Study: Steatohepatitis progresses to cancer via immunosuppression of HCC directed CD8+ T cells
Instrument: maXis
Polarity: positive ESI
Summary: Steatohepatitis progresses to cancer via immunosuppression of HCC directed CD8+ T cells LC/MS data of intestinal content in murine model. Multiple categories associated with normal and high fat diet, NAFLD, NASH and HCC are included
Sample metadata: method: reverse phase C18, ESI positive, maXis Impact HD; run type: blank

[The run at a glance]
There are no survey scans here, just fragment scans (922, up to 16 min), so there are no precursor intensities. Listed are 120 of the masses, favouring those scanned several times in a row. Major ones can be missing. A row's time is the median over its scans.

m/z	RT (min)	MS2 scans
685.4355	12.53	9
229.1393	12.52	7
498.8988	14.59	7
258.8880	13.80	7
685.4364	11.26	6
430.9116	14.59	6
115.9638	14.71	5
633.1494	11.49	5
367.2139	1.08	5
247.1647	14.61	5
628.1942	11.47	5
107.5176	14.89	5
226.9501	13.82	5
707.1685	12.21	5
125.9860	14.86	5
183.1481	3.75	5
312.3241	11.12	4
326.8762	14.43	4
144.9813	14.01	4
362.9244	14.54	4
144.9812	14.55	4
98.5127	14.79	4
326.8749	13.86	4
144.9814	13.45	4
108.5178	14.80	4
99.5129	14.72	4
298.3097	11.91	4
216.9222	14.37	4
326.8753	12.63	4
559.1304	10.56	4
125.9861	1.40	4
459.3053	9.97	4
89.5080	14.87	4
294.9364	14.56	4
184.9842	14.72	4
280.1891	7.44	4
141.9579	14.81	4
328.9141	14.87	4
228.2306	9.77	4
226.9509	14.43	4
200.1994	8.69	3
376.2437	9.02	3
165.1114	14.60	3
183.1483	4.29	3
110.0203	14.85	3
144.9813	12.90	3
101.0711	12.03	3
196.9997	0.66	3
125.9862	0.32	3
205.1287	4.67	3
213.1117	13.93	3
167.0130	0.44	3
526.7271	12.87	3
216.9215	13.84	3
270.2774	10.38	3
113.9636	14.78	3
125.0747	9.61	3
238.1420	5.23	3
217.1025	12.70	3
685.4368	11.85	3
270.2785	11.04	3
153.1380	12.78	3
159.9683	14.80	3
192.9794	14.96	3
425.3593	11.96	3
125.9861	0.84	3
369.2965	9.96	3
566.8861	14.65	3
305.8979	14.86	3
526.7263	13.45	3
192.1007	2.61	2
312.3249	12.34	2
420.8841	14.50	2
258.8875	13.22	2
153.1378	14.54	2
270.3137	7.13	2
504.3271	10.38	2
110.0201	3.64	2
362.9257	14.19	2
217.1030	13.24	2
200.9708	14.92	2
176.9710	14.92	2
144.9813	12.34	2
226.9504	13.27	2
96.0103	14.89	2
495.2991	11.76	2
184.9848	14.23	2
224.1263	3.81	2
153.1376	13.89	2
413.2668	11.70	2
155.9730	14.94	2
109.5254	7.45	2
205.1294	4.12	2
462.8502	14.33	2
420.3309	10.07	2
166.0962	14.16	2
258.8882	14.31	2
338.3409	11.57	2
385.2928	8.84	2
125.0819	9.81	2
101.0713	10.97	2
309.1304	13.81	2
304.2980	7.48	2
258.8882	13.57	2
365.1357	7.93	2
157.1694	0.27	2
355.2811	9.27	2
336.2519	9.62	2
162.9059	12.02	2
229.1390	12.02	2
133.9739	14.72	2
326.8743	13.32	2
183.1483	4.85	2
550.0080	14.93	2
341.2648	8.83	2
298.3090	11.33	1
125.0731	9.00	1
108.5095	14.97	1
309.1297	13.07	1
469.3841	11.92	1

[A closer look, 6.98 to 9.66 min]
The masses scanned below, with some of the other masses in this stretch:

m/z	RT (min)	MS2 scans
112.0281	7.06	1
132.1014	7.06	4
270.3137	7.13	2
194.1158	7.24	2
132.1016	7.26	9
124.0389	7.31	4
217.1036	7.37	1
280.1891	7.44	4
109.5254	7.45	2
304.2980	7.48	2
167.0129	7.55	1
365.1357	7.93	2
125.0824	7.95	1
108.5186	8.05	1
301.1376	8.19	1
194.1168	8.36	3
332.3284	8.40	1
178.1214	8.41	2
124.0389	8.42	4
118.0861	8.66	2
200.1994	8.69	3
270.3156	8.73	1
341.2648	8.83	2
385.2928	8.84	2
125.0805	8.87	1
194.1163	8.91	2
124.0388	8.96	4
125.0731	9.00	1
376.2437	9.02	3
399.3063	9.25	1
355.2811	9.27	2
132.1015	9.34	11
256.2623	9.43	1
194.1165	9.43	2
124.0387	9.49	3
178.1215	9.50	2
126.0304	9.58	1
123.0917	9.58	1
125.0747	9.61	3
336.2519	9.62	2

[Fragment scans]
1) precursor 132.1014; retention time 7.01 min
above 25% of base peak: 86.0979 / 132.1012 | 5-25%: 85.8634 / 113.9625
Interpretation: Likely formula C6H13NO2 ([M+H]+, ion C6H14NO2+). Estimated probability 0.89.
Structure candidates for C6H13NO2 [M+H]+, most likely first:
- Isoleucine, CCC(C)C(N)C(=O)O 0.26
- Leucine, CC(C)CC(N)C(=O)O 0.05
- something else 0.69

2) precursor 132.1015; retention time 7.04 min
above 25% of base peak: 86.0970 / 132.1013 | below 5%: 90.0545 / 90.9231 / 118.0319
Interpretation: Fragments: 90.0545 C3H8NO2+, 86.0970 C5H12N+. Likely formula C6H13NO2 ([M+H]+, ion C6H14NO2+). Estimated probability 0.85.
Structure candidates for C6H13NO2 [M+H]+, most likely first:
- Isoleucine, CCC(C)C(N)C(=O)O 0.26
- Leucine, CC(C)CC(N)C(=O)O 0.04
- something else 0.70

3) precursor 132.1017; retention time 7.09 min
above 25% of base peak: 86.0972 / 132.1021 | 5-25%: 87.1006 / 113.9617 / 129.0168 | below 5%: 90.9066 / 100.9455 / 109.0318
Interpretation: Likely formula C6H13NO2 ([M+H]+, ion C6H14NO2+). This scan alone may not settle the call. Estimated probability 0.92.
Structure candidates for C6H13NO2 [M+H]+, most likely first:
- Leucine, CC(C)CC(N)C(=O)O 0.45
- Isoleucine, CCC(C)C(N)C(=O)O 0.07
- something else 0.48

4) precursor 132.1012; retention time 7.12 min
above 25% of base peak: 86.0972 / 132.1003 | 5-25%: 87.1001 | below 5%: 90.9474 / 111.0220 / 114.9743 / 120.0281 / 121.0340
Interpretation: [M+H]+ of C6H13NO2; a weak lead is Leucine, CC(C)CC(N)C(=O)O or something close to it. Estimated probability 0.60. Likely class: Carboxylic acids and derivatives. This scan alone may not settle the call.

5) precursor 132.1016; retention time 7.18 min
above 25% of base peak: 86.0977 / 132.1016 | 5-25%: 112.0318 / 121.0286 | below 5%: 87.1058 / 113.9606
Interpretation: [M+H]+ of C6H13NO2; a weak lead is Leucine, CC(C)CC(N)C(=O)O or something close to it. Estimated probability 0.64.

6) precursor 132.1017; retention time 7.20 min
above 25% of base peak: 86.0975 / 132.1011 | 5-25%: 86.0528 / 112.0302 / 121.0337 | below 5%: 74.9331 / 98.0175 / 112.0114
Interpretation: Likely formula C6H13NO2 ([M+H]+, ion C6H14NO2+). Estimated probability 0.88. Likely class: Carboxylic acids and derivatives. This scan alone may not settle the call.
Structure candidates for C6H13NO2 [M+H]+, most likely first:
- Leucine, CC(C)CC(N)C(=O)O 0.23
- something else 0.77

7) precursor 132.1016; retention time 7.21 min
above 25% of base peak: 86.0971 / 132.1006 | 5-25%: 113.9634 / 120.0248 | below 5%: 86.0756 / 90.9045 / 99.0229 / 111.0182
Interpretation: Likely formula C6H13NO2 ([M+H]+, ion C6H14NO2+). Estimated probability 0.92. Likely class: Carboxylic acids and derivatives. This scan alone may not settle the call.
Structure candidates for C6H13NO2 [M+H]+, most likely first:
- Leucine, CC(C)CC(N)C(=O)O 0.21
- Isoleucine, CCC(C)C(N)C(=O)O 0.04
- something else 0.75

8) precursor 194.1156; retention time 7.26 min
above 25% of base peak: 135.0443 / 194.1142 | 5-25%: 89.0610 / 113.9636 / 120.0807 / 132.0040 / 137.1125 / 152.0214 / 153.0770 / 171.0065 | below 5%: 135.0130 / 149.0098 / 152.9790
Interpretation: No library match. Formula candidates: C11H16NO2+, score 0.32. Fragments with one fitting formula: 89.0610 C4H9O2+.

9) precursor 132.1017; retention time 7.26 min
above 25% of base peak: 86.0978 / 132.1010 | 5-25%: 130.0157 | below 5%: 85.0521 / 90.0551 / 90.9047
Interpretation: Assigned ions: 90.0551 C3H8NO2+, 86.0978 C5H12N+. Likely formula C6H13NO2 ([M+H]+, ion C6H14NO2+). Estimated probability 0.90.
Structure candidates for C6H13NO2 [M+H]+, most likely first:
- Isoleucine, CCC(C)C(N)C(=O)O 0.26
- Leucine, CC(C)CC(N)C(=O)O 0.04
- something else 0.70

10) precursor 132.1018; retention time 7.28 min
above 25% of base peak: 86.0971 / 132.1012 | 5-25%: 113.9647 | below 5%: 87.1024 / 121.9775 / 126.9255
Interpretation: [M+H]+ of C6H13NO2; a weak lead is Leucine, CC(C)CC(N)C(=O)O or something close to it. Estimated probability 0.61. Likely class: Carboxylic acids and derivatives.

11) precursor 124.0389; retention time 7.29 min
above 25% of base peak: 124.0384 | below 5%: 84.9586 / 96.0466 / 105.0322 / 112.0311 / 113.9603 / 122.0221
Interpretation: Composition C6H6NO2+; not identified further. This scan alone may not settle the call.

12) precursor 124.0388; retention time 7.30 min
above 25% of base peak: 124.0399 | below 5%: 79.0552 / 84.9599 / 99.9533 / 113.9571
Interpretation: Composition C6H6NO2+; not identified further. This scan alone may not settle the call.

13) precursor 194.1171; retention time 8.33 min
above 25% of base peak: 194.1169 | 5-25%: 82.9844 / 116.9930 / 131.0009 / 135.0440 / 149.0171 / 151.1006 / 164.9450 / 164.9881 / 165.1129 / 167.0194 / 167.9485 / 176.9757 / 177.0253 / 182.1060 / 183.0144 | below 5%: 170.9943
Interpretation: Ion formula probably C11H16NO2+. This scan alone may not settle the call.

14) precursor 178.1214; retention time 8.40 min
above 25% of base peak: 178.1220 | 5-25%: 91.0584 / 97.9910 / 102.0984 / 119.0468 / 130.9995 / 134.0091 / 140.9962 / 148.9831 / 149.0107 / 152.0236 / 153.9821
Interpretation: Composition C11H16NO+; not identified further. This scan alone may not settle the call.

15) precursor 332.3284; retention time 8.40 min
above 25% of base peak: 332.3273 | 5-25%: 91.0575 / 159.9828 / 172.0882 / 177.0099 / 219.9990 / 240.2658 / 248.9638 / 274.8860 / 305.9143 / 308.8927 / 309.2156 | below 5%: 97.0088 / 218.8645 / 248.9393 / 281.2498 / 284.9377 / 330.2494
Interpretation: [M]+ of C23H42N; a weak lead is Benzyl-dimethyl-tetradecylammonium, CCCCCCCCCCCCCC[N+](C)(C)Cc1ccccc1 or something close to it.

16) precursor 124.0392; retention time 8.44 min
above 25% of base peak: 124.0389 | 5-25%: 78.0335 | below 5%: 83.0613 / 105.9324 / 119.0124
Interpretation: Tentatively Picolinic acid, O=C(O)c1ccccn1 (C6H5NO2, [M+H]+).

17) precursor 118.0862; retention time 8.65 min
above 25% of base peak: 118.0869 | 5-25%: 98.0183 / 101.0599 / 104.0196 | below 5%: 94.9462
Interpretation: Composition C5H12NO2+; not identified further.

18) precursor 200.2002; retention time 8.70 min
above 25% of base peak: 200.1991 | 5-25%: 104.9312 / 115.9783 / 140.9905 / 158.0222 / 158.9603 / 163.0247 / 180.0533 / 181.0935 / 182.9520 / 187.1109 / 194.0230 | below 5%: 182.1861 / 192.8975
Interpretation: Ion formula probably C12H26NO+. This scan alone may not settle the call.

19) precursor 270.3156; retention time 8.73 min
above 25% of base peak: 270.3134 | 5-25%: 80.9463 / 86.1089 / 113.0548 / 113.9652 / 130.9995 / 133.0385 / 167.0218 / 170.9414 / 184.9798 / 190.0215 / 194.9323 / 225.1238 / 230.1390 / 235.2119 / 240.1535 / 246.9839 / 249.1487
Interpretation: Ion formula probably C18H40N+. This scan alone may not settle the call.

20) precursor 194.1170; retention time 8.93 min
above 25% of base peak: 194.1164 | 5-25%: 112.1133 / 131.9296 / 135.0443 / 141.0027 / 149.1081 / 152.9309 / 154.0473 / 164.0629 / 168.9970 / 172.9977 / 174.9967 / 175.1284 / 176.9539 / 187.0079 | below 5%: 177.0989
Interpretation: Composition C11H16NO2+; not identified further. This scan alone may not settle the call.

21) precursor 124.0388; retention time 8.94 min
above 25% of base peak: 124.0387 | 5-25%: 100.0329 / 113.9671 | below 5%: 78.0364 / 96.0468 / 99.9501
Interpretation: Ion formula probably C6H6NO2+. This scan alone may not settle the call.

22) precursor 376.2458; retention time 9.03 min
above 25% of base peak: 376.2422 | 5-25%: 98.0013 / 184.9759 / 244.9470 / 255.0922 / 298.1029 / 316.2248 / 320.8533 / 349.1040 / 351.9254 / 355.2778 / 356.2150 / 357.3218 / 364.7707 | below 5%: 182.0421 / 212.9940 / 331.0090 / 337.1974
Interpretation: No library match. Formula: undetermined. Mass differences fit C2H4O2 to 316.2248.

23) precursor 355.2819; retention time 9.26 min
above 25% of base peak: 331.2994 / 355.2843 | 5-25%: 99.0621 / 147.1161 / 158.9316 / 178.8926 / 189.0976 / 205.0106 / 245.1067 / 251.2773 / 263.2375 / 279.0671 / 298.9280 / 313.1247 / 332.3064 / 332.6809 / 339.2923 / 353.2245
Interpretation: Composition C21H39O4+; not identified further. This scan alone may not settle the call.

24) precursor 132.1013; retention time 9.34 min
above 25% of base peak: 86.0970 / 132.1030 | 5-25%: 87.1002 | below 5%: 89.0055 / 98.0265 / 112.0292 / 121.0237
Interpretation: Likely Leucine, CC(C)CC(N)C(=O)O or a close isomer (C6H13NO2, [M+H]+). Estimated probability 0.71.

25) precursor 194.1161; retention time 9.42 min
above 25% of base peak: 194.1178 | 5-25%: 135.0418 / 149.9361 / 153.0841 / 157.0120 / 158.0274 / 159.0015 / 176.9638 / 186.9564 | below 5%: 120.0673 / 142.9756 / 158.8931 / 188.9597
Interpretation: Composition C11H16NO2+; not identified further. This scan alone may not settle the call.

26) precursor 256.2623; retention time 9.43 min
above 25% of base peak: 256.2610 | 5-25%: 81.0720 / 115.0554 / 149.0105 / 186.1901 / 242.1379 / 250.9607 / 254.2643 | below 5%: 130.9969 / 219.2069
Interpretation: Ion formula probably C16H34NO+. This scan alone may not settle the call.

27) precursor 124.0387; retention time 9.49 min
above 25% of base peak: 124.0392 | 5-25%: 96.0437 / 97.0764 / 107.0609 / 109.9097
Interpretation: Ion formula probably C6H6NO2+. This scan alone may not settle the call.

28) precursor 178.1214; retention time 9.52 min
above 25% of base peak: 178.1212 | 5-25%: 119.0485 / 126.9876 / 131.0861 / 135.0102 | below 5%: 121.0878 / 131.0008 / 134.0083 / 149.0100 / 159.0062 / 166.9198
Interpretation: Composition C11H16NO+; not identified further. This scan alone may not settle the call.

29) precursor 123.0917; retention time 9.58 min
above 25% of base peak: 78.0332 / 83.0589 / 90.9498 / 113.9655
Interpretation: Assigned product ions: 83.0589 C4H7N2+, 78.0332 C5H4N+. Ion formula probably C7H11N2+.

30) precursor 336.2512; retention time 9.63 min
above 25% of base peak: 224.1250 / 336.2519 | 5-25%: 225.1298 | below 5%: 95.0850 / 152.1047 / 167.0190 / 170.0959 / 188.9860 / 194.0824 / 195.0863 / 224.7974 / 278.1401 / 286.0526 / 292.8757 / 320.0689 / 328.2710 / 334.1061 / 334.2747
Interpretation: Peaks explained: 194.0824 C10H12NO3+, 170.0959 C12H12N+, 95.0850 C7H11+. Ion formula probably C20H34NO3+.

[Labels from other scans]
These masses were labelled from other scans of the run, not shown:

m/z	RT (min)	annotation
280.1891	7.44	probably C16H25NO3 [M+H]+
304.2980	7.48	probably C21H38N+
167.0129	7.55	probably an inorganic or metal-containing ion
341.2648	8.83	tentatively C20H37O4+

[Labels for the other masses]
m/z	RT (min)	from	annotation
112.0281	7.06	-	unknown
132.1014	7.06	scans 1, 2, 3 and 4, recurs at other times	tentatively Leucine or an isomer, C6H13NO2 [M+H]+ (perhaps background, or a peak's tail)
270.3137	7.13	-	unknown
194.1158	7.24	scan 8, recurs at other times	unknown (perhaps background, or a peak's tail)
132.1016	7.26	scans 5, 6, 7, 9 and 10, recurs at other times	tentatively Leucine or an isomer, C6H13NO2 [M+H]+ (perhaps background, or a peak's tail)
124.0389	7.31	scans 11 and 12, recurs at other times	probably C6H6NO2+ (perhaps background, or a peak's tail)
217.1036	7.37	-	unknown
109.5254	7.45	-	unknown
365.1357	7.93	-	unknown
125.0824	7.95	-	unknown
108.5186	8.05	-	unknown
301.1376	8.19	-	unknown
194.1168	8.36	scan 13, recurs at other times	tentatively C11H16NO2+ (perhaps background, or a peak's tail)
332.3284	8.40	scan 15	tentatively Benzyl-dimethyl-tetradecylammonium or an isomer, C23H42N [M]+, usually a lab contaminant
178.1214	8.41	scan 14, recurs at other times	probably C11H16NO+ (perhaps background, or a peak's tail)
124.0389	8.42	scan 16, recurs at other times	tentatively Picolinic acid, C6H5NO2 [M+H]+ (perhaps background, or a peak's tail)
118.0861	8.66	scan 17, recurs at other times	probably C5H12NO2+ (perhaps background, or a peak's tail)
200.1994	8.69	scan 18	tentatively C12H26NO+
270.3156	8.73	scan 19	tentatively C18H40N+
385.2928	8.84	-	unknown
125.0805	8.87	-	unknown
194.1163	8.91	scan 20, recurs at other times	probably C11H16NO2+ (perhaps background, or a peak's tail)
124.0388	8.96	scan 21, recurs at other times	tentatively C6H6NO2+ (perhaps background, or a peak's tail)
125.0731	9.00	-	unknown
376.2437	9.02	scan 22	unknown
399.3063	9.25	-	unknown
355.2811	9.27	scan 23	probably C21H39O4+
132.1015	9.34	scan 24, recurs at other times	likely Leucine or an isomer, C6H13NO2 [M+H]+ (perhaps background, or a peak's tail)
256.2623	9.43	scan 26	tentatively C16H34NO+
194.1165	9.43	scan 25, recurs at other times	probably C11H16NO2+ (perhaps background, or a peak's tail)
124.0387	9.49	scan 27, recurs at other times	tentatively C6H6NO2+ (perhaps background, or a peak's tail)
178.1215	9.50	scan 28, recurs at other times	probably C11H16NO+ (perhaps background, or a peak's tail)
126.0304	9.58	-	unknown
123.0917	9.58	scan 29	tentatively C7H11N2+
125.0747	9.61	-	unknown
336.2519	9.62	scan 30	tentatively C20H34NO3+